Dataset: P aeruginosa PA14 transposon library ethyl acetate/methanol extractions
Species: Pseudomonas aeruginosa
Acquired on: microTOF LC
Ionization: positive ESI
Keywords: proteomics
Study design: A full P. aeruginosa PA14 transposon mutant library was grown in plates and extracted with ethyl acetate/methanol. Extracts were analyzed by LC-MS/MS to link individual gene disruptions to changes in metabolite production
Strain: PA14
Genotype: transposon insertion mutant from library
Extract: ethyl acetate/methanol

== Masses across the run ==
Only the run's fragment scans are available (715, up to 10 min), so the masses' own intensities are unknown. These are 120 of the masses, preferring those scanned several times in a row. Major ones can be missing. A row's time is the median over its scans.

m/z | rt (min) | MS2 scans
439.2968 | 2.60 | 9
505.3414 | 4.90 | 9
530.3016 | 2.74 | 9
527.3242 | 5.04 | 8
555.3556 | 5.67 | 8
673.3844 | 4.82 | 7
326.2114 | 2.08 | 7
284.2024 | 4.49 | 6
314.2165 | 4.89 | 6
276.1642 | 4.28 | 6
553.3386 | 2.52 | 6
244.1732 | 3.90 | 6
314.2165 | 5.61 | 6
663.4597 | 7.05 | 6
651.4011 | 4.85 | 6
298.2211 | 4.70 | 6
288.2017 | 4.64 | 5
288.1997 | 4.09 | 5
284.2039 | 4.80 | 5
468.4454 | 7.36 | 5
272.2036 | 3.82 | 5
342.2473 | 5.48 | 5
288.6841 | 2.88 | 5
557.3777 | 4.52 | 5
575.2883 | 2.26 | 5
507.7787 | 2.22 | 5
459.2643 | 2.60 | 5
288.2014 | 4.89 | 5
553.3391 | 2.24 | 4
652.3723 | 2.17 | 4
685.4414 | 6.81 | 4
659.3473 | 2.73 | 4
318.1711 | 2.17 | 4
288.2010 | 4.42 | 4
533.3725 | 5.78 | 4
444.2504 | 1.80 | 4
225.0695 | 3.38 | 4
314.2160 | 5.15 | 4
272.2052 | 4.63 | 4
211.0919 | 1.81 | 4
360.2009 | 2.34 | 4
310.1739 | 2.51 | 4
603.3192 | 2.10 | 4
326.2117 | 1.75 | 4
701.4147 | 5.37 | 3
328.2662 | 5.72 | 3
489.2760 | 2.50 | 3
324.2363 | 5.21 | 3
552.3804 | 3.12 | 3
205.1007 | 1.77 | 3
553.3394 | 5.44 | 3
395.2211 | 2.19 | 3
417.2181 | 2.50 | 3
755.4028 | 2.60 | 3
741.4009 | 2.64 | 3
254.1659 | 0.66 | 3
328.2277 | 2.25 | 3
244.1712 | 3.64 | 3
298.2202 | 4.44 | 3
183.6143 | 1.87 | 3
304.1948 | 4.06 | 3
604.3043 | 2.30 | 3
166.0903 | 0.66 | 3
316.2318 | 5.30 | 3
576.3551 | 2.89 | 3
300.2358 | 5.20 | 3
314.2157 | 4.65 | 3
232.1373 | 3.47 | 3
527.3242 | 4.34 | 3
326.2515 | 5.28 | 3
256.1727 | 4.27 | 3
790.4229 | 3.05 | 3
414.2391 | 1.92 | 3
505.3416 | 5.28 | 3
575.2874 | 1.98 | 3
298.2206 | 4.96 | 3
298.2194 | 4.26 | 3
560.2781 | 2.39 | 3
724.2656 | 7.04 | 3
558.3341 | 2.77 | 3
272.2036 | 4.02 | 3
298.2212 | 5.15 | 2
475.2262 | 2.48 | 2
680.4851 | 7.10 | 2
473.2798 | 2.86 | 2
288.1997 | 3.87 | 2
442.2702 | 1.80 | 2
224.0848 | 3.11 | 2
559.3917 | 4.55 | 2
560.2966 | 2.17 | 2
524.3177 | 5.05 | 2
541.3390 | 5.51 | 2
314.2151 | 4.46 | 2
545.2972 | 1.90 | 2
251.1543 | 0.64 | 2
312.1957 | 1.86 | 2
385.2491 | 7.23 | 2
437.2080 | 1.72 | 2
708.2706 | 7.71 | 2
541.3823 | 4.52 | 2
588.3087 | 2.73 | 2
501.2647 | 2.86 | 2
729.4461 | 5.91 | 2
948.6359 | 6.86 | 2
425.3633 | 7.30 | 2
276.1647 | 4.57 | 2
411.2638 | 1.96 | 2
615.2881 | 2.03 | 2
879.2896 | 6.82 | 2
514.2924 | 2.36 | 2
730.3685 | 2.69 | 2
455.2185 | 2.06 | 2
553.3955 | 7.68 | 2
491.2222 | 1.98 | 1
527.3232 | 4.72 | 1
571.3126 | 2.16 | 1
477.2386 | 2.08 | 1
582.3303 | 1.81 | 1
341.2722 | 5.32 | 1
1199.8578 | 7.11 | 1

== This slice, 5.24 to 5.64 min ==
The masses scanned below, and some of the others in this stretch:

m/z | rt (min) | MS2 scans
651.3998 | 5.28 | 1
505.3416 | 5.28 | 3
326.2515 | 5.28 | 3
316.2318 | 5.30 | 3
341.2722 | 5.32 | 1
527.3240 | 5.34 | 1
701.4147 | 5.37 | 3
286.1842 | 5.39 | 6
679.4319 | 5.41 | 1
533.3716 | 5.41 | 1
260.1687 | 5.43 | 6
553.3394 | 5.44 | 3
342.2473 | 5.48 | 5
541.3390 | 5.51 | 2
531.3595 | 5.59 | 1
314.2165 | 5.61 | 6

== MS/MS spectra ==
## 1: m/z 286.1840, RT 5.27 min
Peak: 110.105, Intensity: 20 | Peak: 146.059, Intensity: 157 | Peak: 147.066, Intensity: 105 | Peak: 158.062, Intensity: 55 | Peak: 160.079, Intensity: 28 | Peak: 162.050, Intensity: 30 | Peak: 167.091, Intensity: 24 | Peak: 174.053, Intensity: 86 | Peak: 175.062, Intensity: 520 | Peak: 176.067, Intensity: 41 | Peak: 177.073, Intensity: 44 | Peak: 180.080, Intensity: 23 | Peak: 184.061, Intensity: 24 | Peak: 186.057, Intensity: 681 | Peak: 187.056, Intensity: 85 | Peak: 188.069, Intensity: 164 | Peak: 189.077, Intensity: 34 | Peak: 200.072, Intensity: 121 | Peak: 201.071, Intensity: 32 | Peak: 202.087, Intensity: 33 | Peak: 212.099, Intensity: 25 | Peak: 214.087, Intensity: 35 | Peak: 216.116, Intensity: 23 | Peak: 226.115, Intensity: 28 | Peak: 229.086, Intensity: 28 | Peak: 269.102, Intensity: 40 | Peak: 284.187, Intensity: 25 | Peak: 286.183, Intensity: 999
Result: Reads as calcium adduct ion (CaC15H29NNa+).

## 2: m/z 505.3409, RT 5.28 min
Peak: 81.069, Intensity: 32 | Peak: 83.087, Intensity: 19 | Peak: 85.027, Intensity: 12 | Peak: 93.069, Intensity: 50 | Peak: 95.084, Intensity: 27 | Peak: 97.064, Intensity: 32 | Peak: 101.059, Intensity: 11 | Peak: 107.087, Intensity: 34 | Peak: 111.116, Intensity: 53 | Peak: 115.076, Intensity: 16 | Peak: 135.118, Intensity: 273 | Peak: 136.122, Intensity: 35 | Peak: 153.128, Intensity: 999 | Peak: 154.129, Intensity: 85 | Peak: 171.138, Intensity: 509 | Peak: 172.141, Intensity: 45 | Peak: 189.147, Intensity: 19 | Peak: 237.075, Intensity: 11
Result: Likely Rha-C10-C10, CCCCCCCC(CC(=O)O)OC(=O)CC(CCCCCCC)OC1OC(C)C(O)C(O)C1O or a close isomer (C26H48O9, [M+H]+).
Peak assignments: 93.069 = C7H9+; 111.116 = C8H15+; 135.118 = C10H15+; 153.128 = C10H17O+; 171.138 = C10H19O2+

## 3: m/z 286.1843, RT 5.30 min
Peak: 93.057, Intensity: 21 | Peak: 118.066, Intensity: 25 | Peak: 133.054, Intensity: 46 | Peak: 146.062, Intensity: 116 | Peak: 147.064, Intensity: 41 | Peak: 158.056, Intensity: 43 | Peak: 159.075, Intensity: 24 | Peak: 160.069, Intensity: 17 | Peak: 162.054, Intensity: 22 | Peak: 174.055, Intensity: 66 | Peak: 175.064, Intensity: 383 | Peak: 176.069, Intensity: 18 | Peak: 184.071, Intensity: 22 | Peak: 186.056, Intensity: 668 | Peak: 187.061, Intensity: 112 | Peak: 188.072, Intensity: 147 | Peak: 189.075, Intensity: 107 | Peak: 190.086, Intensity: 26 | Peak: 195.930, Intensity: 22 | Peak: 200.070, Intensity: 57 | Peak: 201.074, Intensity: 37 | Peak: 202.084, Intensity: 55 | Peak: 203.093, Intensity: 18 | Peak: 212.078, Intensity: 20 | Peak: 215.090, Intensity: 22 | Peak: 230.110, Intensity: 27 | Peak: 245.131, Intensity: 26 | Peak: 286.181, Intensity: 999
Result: Reads as calcium adduct ion (CaC15H29NNa+).

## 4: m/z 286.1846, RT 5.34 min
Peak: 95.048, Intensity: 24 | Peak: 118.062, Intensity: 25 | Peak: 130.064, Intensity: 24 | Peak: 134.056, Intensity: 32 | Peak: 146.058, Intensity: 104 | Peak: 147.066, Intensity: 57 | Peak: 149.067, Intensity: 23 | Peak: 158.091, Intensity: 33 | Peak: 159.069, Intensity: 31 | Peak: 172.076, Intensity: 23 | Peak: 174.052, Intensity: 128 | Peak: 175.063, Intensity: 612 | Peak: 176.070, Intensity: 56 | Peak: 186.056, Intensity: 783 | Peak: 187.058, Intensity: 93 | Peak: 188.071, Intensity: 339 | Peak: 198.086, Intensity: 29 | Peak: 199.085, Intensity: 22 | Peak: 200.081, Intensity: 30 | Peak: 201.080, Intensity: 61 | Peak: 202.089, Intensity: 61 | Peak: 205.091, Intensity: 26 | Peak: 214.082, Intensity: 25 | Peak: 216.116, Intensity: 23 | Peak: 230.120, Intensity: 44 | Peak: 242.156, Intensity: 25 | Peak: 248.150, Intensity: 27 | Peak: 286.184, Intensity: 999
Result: Reads as calcium adduct ion (CaC15H29NNa+).

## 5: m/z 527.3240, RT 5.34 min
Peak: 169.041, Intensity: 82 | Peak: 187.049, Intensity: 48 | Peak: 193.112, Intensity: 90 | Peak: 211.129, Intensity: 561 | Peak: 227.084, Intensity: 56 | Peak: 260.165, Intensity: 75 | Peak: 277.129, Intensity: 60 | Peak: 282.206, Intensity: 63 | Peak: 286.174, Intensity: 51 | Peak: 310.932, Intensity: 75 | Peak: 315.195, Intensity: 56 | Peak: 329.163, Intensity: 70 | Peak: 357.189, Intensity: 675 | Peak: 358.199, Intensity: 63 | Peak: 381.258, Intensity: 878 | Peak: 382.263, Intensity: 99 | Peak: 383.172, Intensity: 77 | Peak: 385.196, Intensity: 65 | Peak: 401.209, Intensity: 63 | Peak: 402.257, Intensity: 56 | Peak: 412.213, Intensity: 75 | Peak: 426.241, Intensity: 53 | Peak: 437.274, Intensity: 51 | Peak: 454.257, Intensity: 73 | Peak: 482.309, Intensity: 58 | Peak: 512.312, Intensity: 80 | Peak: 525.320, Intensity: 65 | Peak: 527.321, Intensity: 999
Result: Comes out with scan 2, and together they fit one molecule, C26H48O9, as [M+H]+ there and [M+Na]+ here. Tentatively Rha-C10-C10, CCCCCCCC(CC(=O)O)OC(=O)CC(CCCCCCC)OC1OC(C)C(O)C(O)C1O or a related isomer (C26H48O9, [M+Na]+).
Peak assignments: 211.129 = C10H20NaO3+; 329.163 = C16H25O7+; 381.258 = C20H38NaO5+ loss of C6H10O4; 383.172 = C17H28NaO8+ loss of C9H20O; 437.274 = C21H41O9+ loss of C5H7Na; 527.321 = C26H48NaO9+ (precursor)
Ranked candidates for C26H48O9 [M+Na]+: 45% Rha-C10-C10, CCCCCCCC(CC(=O)O)OC(=O)CC(CCCCCCC)OC1OC(C)C(O)C(O)C1O; 55% something else

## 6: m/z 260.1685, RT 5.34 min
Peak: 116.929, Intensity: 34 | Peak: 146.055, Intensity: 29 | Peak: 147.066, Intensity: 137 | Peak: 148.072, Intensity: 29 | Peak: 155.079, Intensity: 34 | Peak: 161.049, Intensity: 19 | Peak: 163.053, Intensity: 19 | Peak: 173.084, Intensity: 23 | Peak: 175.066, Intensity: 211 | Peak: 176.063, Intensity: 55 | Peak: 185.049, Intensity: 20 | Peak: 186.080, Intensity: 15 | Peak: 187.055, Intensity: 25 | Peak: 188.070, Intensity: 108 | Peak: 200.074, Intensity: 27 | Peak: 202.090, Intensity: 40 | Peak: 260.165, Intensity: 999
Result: Best ion formula, uncertain: C16H22NO2+.

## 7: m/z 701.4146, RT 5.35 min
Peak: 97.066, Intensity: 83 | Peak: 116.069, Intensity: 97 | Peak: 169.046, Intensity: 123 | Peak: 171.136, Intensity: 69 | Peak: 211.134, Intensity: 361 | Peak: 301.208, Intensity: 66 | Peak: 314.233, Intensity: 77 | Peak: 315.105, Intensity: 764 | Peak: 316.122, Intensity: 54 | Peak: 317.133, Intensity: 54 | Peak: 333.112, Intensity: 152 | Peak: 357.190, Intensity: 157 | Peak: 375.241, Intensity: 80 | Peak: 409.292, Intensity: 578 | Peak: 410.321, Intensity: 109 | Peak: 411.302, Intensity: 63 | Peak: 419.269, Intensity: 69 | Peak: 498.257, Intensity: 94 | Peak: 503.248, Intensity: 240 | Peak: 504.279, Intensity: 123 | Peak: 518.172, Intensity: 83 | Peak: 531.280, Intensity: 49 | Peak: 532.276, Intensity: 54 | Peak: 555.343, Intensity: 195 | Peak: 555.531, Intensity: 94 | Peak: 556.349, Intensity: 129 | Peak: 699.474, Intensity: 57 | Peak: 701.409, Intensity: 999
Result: Tentatively CCCCCCCCCC(CC(=O)O)OC(=O)CC(CCCCCCC)OC1OC(C)C(O)C(O)C1OC1OC(C)C(O)C(O)C1O or a related isomer (C34H62O13, [M+Na]+).
Peak assignments: 97.066 = C6H9O+; 169.046 = C6H10NaO4+; 211.134 = C12H19O3+; 375.241 = C19H35O7+; 555.343 = C26H51O12+ loss of C8H11NaO; 701.409 = C34H62NaO13+ (precursor)
Ranked candidates for C34H62O13 [M+Na]+: 18% CCCCCCCCCC(CC(=O)O)OC(=O)CC(CCCCCCC)OC1OC(C)C(O)C(O)C1OC1OC(C)C(O)C(O)C1O; 3% CCCCCCCCCC(CC(=O)O)OC(=O)CC(CCCCCCC)OC1OC(C)C(O)C(O)C1(O)C1OC(C)C(O)C(O)C1O; 79% something else

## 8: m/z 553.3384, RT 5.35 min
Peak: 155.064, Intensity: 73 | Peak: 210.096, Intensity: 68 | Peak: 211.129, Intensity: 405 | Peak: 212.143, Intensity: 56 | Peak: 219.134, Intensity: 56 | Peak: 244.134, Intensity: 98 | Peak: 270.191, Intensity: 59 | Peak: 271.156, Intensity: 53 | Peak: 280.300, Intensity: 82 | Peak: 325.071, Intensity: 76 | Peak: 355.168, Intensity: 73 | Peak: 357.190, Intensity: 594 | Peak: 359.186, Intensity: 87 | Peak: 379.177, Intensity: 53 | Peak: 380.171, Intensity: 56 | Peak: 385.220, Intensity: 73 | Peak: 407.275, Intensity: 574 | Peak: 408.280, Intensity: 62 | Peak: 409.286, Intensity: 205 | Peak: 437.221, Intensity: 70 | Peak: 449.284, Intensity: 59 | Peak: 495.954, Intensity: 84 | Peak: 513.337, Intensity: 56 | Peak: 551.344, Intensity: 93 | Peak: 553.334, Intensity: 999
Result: Likely formula C28H50O9 ([M+Na]+, ion C28H50NaO9+). A better scan would help confirm this.
Peak assignments: 211.129 = C10H20NaO3+; 219.134 = C12H20NaO2+; 271.156 = C14H23O5+; 407.275 = C22H40NaO5+ loss of C6H10O4; 553.334 = C28H50NaO9+ (precursor)
Ranked candidates for C28H50O9 [M+Na]+: 16% CCCCCCC=CCC(CC(=O)OC(CCCCCCC)CC(=O)O)OC1OC(C)C(O)C(O)C1O; 5% CCCCCCCC=CC(CC(=O)O)OC(=O)CC(CCCCCCC)OC1OC(C)C(O)C(O)C1O (in silico); 79% something else

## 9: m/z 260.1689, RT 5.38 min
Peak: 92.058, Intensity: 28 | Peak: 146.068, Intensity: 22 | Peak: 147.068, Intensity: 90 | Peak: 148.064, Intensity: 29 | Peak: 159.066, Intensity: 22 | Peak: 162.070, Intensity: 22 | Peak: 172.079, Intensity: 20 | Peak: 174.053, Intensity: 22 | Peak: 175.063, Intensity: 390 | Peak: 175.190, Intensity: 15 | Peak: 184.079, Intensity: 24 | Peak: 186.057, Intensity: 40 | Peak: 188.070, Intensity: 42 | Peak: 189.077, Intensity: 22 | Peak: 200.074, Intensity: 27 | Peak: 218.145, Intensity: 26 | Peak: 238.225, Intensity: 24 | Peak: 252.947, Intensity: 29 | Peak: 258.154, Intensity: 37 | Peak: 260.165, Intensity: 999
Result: Reads as calcium adduct ion (CaC15H26N+).

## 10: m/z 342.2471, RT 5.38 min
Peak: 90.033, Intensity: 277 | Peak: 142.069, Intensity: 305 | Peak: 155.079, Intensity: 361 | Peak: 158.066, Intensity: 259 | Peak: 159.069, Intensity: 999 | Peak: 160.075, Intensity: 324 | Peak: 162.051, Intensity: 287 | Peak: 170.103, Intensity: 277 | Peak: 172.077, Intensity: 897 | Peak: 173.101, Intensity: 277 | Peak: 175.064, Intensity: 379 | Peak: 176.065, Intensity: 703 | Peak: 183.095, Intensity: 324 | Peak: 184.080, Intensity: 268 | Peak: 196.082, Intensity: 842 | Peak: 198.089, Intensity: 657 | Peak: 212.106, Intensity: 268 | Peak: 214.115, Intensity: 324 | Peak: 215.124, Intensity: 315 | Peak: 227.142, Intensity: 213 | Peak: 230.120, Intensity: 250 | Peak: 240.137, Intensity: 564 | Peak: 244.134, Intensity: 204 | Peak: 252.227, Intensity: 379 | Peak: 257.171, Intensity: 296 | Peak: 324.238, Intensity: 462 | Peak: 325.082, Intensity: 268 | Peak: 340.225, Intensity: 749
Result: Best ion formula, uncertain: C22H32NO2+. A better scan would help confirm this.

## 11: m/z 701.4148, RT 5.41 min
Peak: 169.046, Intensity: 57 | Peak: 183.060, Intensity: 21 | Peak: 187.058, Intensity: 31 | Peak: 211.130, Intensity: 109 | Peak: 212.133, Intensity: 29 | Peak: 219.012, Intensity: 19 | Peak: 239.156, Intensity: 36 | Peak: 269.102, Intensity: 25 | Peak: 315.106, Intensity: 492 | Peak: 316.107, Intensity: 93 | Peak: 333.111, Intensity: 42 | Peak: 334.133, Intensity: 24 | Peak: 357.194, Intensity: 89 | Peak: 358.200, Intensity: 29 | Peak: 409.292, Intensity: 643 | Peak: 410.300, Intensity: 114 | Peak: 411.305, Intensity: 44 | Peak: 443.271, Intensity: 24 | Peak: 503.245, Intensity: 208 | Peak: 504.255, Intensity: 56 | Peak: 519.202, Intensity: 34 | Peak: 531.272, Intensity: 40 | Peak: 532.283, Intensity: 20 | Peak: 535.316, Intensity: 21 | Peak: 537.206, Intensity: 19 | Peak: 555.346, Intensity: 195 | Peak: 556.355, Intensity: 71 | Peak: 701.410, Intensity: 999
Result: Tentatively CCCCCCCCCC(CC(=O)O)OC(=O)CC(CCCCCCC)OC1OC(C)C(O)C(O)C1OC1OC(C)C(O)C(O)C1O or a related isomer (C34H62O13, [M+Na]+).
Peak assignments: 169.046 = C6H10NaO4+; 187.058 = C6H12NaO5+; 211.130 = C10H20NaO3+; 357.194 = C18H29O7+; 519.202 = C21H36NaO13+ loss of C13H26; 531.272 = C24H44NaO11+ loss of C10H18O2; 555.346 = C28H52NaO9+ loss of C6H10O4; 701.410 = C34H62NaO13+ (precursor)
Ranked candidates for C34H62O13 [M+Na]+: 38% CCCCCCCCCC(CC(=O)O)OC(=O)CC(CCCCCCC)OC1OC(C)C(O)C(O)C1OC1OC(C)C(O)C(O)C1O; 62% something else

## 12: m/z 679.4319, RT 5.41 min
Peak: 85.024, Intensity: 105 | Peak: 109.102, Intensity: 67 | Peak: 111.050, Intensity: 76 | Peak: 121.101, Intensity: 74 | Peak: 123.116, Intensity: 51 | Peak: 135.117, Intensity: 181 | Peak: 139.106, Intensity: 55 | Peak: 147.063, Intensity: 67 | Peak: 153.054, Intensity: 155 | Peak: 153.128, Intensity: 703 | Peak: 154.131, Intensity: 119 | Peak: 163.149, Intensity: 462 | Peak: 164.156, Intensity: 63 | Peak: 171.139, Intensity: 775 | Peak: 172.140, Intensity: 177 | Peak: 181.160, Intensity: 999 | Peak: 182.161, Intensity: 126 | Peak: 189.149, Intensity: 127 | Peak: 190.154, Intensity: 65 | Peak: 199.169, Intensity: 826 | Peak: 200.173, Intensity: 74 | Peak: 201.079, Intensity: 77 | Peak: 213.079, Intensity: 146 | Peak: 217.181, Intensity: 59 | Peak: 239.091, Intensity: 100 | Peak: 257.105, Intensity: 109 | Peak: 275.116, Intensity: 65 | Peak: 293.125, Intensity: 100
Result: Comes out with scan 7, and the two masses fit one molecule, C34H62O13, as [M+Na]+ there and [M+H]+ here. From this scan alone: Tentatively CCCCCCCCCC(CC(=O)OC(CCCCCCC)CC(=O)O)OC1OC(C)C(O)C(O)C1OC1OC(C)C(O)C(O)C1O or a related isomer (C34H62O13, [M+H]+).
Peak assignments: 109.102 = C8H13+; 121.101 = C9H13+; 123.116 = C9H15+; 135.117 = C10H15+; 153.054 = C8H9O3+; 153.128 = C10H17O+; 163.149 = C12H19+; 171.139 = C10H19O2+; 181.160 = C12H21O+; 189.149 = C10H21O3+; 199.169 = C12H23O2+; 217.181 = C12H25O3+; 239.091 = C12H15O5+; 257.105 = C12H17O6+; 293.125 = C12H21O8+
Ranked candidates for C34H62O13 [M+H]+: 18% CCCCCCCCCC(CC(=O)OC(CCCCCCC)CC(=O)O)OC1OC(C)C(O)C(O)C1OC1OC(C)C(O)C(O)C1O; 14% CCCCCCCCCC(CC(=O)O)OC(=O)CC(CCCCCCC)OC1OC(C)C(O)C(O)C1OC1OC(C)C(O)C(O)C1O; 68% something else

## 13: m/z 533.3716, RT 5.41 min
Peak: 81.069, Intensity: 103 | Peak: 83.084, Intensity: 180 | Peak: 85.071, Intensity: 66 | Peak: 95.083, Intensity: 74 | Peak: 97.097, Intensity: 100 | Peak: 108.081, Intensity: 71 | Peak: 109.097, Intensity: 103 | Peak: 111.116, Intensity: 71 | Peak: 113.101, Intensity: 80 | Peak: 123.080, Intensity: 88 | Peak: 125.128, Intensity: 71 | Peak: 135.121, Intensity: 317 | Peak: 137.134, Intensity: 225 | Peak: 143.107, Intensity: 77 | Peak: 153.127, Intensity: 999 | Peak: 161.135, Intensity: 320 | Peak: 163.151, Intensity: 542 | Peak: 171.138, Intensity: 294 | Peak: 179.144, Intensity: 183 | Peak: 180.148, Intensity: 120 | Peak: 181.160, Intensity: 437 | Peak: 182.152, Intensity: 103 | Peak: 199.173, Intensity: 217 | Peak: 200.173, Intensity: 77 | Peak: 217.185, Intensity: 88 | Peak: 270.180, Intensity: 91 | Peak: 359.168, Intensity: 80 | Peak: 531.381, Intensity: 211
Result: Likely formula C28H52O9 ([M+H]+, ion C28H53O9+). A better scan would help confirm this.
Peak assignments: 81.069 = C6H9+; 83.084 = C6H11+; 111.116 = C8H15+; 123.080 = C8H11O+; 137.134 = C10H17+; 143.107 = C8H15O2+; 153.127 = C10H17O+; 171.138 = C10H19O2+; 179.144 = C12H19O+; 181.160 = C12H21O+
Ranked candidates for C28H52O9 [M+H]+: 19% CCCCCCCCCC(CC(=O)OC(CCCCCCC)CC(=O)O)OC1OC(C)C(O)C(O)C1O; 13% CCCCCCCCCC(CC(=O)O)OC(=O)CC(CCCCCCC)OC1OC(C)C(O)C(O)C1O; 68% something else

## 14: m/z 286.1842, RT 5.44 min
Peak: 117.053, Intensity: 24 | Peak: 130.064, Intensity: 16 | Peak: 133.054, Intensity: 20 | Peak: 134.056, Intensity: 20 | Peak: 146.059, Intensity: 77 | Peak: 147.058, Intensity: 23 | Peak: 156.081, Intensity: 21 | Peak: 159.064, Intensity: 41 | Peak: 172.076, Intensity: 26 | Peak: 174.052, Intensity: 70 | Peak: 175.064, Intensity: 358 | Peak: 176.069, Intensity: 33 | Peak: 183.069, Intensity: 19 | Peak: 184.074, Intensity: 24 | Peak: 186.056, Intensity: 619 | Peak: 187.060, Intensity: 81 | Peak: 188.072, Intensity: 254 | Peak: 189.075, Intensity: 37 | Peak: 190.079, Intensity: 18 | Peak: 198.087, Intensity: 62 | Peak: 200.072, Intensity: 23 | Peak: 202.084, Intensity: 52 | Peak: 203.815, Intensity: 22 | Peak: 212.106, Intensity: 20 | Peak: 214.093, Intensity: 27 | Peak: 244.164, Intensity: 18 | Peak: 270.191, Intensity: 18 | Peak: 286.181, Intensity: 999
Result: Reads as calcium adduct ion (CaC15H29NNa+).

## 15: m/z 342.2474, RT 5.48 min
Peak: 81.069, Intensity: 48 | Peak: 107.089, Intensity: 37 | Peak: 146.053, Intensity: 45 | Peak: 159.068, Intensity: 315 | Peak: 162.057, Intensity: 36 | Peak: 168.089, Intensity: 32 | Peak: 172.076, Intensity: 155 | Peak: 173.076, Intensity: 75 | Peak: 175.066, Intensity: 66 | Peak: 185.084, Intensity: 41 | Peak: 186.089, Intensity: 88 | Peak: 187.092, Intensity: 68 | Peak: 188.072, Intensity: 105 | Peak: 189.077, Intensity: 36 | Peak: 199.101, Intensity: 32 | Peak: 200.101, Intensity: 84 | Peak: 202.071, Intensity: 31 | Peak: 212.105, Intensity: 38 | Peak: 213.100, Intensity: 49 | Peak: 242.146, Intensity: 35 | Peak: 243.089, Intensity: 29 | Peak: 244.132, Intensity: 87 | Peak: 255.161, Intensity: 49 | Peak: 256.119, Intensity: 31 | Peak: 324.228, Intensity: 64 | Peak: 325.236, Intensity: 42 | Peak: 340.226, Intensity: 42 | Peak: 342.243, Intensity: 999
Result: Best ion formula, uncertain: C22H32NO2+. A better scan would help confirm this.
Peak assignments: 81.069 = C6H9+; 172.076 = C11H10NO+ loss of C11H22O; 186.089 = C12H12NO+ loss of C10H20O; 188.072 = C11H10NO2+ loss of C11H22; 212.105 = C14H14NO+ loss of C8H18O; 244.132 = C15H18NO2+ loss of C7H14; 342.243 = C22H32NO2+ (precursor)

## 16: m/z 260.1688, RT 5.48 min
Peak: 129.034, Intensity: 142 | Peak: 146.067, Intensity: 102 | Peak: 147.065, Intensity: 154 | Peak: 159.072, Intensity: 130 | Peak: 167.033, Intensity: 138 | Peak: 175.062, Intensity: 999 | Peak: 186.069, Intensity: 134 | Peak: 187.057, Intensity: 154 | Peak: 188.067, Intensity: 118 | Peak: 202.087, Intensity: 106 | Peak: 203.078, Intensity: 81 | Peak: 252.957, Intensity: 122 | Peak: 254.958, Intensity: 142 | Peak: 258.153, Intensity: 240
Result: Reads as calcium adduct ion (CaC15H26N+). A better scan would help confirm this.

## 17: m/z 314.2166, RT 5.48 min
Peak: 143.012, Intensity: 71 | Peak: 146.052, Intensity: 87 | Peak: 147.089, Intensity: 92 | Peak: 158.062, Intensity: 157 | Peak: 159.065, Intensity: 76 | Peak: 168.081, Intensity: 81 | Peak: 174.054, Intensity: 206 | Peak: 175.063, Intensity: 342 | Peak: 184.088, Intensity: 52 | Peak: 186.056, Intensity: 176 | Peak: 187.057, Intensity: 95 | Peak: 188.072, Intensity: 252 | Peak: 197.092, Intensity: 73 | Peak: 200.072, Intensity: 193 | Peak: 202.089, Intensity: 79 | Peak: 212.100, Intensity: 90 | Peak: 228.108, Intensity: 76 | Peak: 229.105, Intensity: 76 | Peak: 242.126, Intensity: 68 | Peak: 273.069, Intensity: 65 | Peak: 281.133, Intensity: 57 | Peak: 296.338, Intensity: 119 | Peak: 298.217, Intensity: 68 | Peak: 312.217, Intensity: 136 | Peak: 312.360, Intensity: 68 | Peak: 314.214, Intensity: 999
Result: Likely metal adduct ion. A better scan would help confirm this.

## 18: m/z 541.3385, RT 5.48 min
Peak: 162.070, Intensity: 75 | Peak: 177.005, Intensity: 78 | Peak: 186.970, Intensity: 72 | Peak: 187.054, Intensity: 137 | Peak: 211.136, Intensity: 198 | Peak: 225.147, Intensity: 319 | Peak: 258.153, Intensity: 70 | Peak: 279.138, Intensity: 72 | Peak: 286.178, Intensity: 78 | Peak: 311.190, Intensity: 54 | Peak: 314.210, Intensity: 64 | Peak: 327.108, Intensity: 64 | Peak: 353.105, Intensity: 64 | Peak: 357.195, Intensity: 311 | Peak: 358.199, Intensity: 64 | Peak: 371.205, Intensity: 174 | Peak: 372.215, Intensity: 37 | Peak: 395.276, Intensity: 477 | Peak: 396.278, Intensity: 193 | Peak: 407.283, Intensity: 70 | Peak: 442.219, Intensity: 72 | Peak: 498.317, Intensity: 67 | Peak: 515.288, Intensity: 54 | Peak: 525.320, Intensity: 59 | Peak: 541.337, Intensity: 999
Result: Likely formula C27H50O9 ([M+Na]+, ion C27H50NaO9+). A better scan would help confirm this.
Peak assignments: 327.108 = C13H20NaO8+; 357.195 = C18H29O7+; 395.276 = C21H40NaO5+ loss of C6H10O4; 407.283 = C24H39O5+; 541.337 = C27H50NaO9+ (precursor)
Ranked candidates for C27H50O9 [M+Na]+: 5% CCCCCCCCC(CC(=O)OC(CCCCCCC)CC(=O)O)OC1OC(C)C(O)C(O)C1O; 5% CCCCCCCCC(CC(=O)O)OC(=O)CC(CCCCCCC)OC1OC(C)C(O)C(O)C1O (in silico); 90% something else

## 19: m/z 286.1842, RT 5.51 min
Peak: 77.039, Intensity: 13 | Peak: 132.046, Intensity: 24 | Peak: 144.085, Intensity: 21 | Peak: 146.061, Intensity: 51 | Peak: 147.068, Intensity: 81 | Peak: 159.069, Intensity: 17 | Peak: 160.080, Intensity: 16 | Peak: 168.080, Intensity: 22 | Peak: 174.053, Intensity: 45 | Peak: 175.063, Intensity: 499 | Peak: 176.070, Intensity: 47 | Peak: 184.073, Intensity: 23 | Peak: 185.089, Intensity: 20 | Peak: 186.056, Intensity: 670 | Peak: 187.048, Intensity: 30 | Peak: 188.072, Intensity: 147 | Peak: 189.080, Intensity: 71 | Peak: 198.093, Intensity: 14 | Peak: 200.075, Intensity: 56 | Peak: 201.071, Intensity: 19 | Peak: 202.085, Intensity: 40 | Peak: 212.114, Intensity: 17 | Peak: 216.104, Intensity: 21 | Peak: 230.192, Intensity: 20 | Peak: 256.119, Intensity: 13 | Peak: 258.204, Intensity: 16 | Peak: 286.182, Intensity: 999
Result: Reads as calcium adduct ion (CaC15H29NNa+).

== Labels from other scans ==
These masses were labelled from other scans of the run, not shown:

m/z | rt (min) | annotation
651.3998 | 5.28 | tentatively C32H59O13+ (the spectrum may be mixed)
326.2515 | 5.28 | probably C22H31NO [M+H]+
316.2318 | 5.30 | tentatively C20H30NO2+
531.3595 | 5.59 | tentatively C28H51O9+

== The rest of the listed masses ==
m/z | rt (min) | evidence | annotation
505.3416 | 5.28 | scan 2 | likely Rha-C10-C10 or an isomer, C26H48O9 [M+H]+
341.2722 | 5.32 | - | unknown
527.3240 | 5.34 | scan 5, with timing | probably [M+Na]+ of the molecule that gives 505.3416 (likely Rha-C10-C10 or an isomer)
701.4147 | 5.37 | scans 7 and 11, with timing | tentatively CCCCCCCCCC(CC(=O)O)OC(=O)CC(CCCCCCC)OC1OC(C)C(O)C(O)C1OC1OC(C)C(O)C(O)C1O or an isomer, C34H62O13 [M+Na]+, though it may just be [M+Na]+ of the molecule that gives 679.4319 (C34H62O13)
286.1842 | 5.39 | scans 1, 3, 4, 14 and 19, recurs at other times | probably a calcium adduct ion (perhaps background, or a peak's tail)
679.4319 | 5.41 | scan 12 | tentatively CCCCCCCCCC(CC(=O)OC(CCCCCCC)CC(=O)O)OC1OC(C)C(O)C(O)C1OC1OC(C)C(O)C(O)C1O or an isomer, C34H62O13 [M+H]+
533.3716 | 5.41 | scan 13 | probably C28H52O9 [M+H]+
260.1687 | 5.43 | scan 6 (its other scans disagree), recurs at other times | tentatively C16H22NO2+ (perhaps background, or a peak's tail)
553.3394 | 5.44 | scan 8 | probably C28H50O9 [M+Na]+
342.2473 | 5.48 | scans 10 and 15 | tentatively C22H32NO2+
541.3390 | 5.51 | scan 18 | probably C27H50O9 [M+Na]+
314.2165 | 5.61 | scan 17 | probably a metal adduct ion

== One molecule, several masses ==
- At 5.28 min, 2 masses probably come from one molecule, likely Rha-C10-C10 or an isomer (C26H48O9): 505.3416 [M+H]+ and 527.3240 [M+Na]+.